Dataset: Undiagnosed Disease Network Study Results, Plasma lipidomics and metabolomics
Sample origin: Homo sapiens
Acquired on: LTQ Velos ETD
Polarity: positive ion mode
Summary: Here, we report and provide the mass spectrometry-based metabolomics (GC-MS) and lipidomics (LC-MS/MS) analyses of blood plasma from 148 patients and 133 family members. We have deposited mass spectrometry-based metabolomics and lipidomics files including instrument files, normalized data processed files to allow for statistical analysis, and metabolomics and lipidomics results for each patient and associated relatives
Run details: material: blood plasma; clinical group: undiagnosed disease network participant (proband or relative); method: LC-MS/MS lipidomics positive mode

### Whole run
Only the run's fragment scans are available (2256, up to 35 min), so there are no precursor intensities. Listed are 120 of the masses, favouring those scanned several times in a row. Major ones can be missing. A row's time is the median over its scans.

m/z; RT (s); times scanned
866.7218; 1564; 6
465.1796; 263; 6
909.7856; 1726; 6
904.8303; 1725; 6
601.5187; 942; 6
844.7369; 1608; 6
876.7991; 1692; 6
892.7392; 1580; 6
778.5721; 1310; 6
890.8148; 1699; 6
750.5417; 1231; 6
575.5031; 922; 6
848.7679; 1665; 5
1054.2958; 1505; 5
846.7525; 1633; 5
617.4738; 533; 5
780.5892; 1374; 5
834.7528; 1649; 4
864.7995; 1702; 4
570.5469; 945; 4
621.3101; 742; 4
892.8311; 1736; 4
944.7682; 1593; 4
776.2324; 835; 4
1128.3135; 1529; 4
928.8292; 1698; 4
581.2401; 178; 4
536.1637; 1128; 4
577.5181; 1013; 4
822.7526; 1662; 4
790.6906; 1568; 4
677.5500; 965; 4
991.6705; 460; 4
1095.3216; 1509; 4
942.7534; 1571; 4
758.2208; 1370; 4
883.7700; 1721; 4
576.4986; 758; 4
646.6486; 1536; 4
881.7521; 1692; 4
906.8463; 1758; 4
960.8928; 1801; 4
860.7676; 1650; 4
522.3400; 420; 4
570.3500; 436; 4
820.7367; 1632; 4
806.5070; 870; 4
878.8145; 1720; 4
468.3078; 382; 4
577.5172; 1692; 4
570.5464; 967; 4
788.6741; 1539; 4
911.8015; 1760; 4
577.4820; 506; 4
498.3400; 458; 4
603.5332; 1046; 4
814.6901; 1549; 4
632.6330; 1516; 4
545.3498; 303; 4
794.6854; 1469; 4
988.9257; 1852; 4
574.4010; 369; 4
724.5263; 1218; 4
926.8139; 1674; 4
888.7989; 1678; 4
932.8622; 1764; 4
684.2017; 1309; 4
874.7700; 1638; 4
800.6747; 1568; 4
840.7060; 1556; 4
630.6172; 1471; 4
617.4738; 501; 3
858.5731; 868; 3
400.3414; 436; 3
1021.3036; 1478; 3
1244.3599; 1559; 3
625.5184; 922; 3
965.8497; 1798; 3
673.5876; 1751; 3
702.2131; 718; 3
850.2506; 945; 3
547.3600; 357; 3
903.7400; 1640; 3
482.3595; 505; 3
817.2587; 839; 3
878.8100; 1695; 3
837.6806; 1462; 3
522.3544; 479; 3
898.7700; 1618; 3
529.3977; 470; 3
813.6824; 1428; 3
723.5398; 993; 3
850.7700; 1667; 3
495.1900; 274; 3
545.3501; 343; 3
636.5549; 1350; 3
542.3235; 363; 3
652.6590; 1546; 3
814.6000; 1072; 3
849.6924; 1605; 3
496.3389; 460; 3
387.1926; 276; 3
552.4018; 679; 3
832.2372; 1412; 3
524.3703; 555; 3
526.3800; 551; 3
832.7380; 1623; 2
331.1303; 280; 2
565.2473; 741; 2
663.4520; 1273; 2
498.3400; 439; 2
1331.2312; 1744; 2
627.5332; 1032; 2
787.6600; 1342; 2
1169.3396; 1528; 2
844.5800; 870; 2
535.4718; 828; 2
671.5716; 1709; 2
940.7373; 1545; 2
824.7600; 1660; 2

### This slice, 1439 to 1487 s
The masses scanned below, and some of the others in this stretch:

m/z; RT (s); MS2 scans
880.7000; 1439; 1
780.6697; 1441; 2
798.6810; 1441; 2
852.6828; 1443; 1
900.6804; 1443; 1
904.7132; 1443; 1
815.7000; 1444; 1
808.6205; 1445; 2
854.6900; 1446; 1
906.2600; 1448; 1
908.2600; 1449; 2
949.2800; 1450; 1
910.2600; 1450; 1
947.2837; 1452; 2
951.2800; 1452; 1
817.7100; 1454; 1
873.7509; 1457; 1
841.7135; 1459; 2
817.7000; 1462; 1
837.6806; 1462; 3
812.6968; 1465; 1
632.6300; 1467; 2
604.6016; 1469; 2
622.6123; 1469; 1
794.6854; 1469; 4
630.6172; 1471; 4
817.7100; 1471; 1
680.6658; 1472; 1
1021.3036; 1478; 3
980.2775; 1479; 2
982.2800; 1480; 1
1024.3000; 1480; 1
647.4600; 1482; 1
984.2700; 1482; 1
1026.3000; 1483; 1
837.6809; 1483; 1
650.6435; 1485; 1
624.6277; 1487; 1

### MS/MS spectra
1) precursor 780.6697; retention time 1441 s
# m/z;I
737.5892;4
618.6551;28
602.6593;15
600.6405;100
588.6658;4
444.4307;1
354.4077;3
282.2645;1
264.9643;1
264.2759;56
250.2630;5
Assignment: Best ion formula, uncertain: C47H90NO7+. A better scan would help confirm this.

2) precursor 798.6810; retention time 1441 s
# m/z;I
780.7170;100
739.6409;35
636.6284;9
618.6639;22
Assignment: Ion formula C47H92NO8+; adduct and structure open. A better scan would help confirm this. Some main peaks are unassigned, so the spectrum may be mixed.

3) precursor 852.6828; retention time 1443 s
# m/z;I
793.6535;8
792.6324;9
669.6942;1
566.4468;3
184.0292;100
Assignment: Best ion formula, uncertain: C50H95NO7P+. A better scan would help confirm this.
Peak assignments:
184.0292: C8H9O3P+•

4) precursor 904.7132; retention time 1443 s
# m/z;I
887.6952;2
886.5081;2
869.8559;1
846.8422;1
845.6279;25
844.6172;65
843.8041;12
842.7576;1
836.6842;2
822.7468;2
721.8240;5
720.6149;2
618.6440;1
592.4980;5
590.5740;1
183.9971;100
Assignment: Best ion formula, uncertain: C54H99NO7P+. A better scan would help confirm this. Some main peaks are unassigned, so the spectrum may be mixed.

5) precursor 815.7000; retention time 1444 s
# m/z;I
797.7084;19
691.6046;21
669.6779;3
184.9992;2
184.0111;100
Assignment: Best ion formula, uncertain: C47H96N2O6P+. A better scan would help confirm this.

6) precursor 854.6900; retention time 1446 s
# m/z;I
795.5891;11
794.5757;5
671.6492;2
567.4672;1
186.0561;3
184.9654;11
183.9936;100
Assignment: Tentatively the lipid PC O-42:4 (C50H94NO7P, [M+H]+). What was isolated is the M+2 isotope of that ion.

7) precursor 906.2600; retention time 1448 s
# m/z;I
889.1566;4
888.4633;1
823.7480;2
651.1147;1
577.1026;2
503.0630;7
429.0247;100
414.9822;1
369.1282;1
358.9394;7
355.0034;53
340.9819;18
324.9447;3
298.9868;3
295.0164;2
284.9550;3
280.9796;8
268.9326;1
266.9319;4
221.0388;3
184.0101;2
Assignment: Likely siloxane background ion. A better scan would help confirm this.

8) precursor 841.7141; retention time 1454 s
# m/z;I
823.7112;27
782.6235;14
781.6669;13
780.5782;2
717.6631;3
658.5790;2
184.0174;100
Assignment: Best ion formula, uncertain: C49H98N2O6P+. A better scan would help confirm this.

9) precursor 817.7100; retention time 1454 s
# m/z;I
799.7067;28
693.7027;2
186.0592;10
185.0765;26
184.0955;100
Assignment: Best ion formula, uncertain: C47H98N2O6P+. A better scan would help confirm this.

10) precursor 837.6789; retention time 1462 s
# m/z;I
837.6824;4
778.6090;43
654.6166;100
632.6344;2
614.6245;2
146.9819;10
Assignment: Likely the lipid SM 42:1;O2 (C47H95N2O6P, [M+Na]+).
Peak assignments:
146.9819: C2H5NaO4P+
778.6090: C44H86NNaO6P+ (C3H9N lost)
837.6824: precursor

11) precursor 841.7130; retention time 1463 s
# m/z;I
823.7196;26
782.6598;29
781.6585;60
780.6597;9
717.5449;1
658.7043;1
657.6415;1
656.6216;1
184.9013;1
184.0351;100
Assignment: Best ion formula, uncertain: C49H98N2O6P+. A better scan would help confirm this.

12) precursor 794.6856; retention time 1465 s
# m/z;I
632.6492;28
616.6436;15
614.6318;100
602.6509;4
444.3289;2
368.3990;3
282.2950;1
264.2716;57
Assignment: Best ion formula, uncertain: C48H92NO7+. A better scan would help confirm this.

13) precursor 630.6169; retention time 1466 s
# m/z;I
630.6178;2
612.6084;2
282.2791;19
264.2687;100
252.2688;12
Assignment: Tentatively the lipid Cer 42:2;O2 (C42H81NO3, [M+H-H2O]+).
Peak assignments:
252.2688: C17H34N+
264.2687: C18H34N+
282.2791: C18H36NO+
630.6178: precursor

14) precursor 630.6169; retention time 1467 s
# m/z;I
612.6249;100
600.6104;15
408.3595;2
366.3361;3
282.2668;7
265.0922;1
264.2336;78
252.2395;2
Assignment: Ion formula C42H80NO2+; adduct and structure open. A better scan would help confirm this. Some main peaks are unassigned, so the spectrum may be mixed.

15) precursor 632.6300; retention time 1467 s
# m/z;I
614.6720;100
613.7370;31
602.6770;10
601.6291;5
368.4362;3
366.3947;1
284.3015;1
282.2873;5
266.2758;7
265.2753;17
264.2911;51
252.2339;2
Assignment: Likely inorganic or metal-containing ion. A better scan would help confirm this.

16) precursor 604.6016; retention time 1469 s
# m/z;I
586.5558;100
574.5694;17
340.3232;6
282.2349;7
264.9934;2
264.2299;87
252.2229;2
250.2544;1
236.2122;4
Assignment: Ion formula C40H78NO2+; adduct and structure open. A better scan would help confirm this.

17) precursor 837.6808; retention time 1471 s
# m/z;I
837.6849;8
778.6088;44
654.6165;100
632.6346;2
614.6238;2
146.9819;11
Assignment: Likely the lipid SM 42:1;O2 (C47H95N2O6P, [M+Na]+).
Peak assignments:
146.9819: C2H5NaO4P+
778.6088: C44H86NNaO6P+ (C3H9N lost)
837.6849: precursor

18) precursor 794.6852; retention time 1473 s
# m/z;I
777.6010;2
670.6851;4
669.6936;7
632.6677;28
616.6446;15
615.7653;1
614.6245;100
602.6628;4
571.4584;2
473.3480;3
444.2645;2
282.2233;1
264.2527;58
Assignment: Likely the lipid HexCer 42:1;O2 (C48H93NO8, [M+H-H2O]+). A better scan would help confirm this.
Peak assignments:
614.6245: C42H80NO+
632.6677: C43H86NO+

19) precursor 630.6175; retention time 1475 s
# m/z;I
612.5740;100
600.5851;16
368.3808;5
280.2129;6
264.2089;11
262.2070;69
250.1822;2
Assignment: Ion formula C42H80NO2+; adduct and structure open. A better scan would help confirm this. Some main peaks are unassigned, so the spectrum may be mixed.

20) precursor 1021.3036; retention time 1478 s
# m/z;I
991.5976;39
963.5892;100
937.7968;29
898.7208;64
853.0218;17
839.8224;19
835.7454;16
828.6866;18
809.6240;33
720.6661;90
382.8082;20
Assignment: Best ion formula, uncertain: C47H54N2NaO22+. Another ion of the same compound would help confirm this. Some main peaks are unassigned, so the spectrum may be mixed.

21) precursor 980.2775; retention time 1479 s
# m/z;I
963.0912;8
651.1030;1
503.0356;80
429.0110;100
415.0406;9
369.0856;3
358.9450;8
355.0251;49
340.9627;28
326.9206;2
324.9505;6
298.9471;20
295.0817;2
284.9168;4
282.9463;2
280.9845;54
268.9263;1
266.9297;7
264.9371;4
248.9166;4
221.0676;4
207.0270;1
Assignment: Ion C45H51NNaO22+, likely [M+Na]+ of C45H51NO22; structure open. A better scan would help confirm this.
Peak assignments:
415.0406: C21H12NaO8+
429.0110: C10H14NaO17+

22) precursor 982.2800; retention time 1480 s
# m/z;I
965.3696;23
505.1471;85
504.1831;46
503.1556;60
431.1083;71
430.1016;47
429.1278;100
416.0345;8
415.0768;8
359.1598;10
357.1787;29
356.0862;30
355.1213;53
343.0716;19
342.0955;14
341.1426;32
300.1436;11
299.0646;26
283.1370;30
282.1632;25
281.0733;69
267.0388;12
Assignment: Best ion formula, uncertain: C43H52NO25+. A better scan would help confirm this.
Peak assignments:
300.1436: C14H22NO6+
342.0955: C15H18O9+•
355.1213: C23H17NO3+•
357.1787: C17H27NO7+•
429.1278: C33H17O+
503.1556: C25H27O11+
504.1831: C22H32O13+•
505.1471: C28H25O9+

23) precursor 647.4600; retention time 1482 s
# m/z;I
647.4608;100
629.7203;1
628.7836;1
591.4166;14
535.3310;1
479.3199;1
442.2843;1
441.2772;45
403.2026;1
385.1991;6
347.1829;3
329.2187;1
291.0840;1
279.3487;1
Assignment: Best ion formula, uncertain: C42H64O3P+. A better scan would help confirm this.

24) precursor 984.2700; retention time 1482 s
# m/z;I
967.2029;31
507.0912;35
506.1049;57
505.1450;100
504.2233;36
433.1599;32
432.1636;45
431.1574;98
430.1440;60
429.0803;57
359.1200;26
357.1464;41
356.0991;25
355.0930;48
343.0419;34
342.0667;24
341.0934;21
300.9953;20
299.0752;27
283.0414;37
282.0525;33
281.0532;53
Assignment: Likely siloxane background ion. A better scan would help confirm this.

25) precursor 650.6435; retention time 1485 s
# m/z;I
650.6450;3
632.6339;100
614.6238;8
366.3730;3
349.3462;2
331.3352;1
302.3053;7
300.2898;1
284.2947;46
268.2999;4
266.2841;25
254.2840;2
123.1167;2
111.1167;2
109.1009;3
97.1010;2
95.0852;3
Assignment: Tentatively the lipid Cer 42:1;O2 (C42H83NO3, [M+H]+).
Peak assignments:
266.2841: C18H36N+
284.2947: C18H38NO+
302.3053: C18H40NO2+
614.6238: C42H80NO+ (2 H2O lost)
632.6339: C42H82NO2+ (H2O lost)
650.6450: precursor

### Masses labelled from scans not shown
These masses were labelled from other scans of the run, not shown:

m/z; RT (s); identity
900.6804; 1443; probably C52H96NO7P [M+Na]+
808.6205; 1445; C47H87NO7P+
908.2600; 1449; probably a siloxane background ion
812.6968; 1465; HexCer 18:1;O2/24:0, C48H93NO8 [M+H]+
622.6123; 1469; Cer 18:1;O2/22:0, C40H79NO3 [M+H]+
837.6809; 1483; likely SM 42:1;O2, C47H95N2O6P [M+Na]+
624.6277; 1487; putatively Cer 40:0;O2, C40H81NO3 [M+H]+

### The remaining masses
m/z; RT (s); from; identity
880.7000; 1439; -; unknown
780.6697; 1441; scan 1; tentatively C47H90NO7+
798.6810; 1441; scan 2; probably C47H92NO8+ (the spectrum may be mixed)
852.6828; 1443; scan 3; tentatively C50H95NO7P+
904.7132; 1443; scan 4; tentatively C54H99NO7P+ (the spectrum may be mixed)
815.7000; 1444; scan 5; tentatively C47H96N2O6P+
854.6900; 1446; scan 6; perhaps an isotope peak of C50H95NO7P+
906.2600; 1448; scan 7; probably a siloxane background ion
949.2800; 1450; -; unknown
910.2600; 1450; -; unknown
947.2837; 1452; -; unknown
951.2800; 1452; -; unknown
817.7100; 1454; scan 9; tentatively C47H98N2O6P+
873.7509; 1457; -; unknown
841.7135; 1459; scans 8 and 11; tentatively C49H98N2O6P+
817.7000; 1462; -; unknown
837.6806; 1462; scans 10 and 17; likely SM 42:1;O2, C47H95N2O6P [M+Na]+
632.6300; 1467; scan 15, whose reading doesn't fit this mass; unknown
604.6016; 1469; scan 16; probably C40H78NO2+
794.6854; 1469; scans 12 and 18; likely HexCer 42:1;O2, C48H93NO8 [M+H-H2O]+
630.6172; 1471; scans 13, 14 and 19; tentatively Cer 42:2;O2, C42H81NO3 [M+H-H2O]+
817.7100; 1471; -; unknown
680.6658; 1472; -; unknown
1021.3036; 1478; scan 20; tentatively C47H54N2NaO22+ (the spectrum may be mixed)
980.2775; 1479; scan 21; probably C45H51NO22 [M+Na]+
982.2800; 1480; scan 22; tentatively C43H52NO25+
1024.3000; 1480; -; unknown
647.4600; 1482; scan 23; tentatively C42H64O3P+
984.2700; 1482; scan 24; probably a siloxane background ion
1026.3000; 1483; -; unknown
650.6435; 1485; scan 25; tentatively Cer 42:1;O2, C42H83NO3 [M+H]+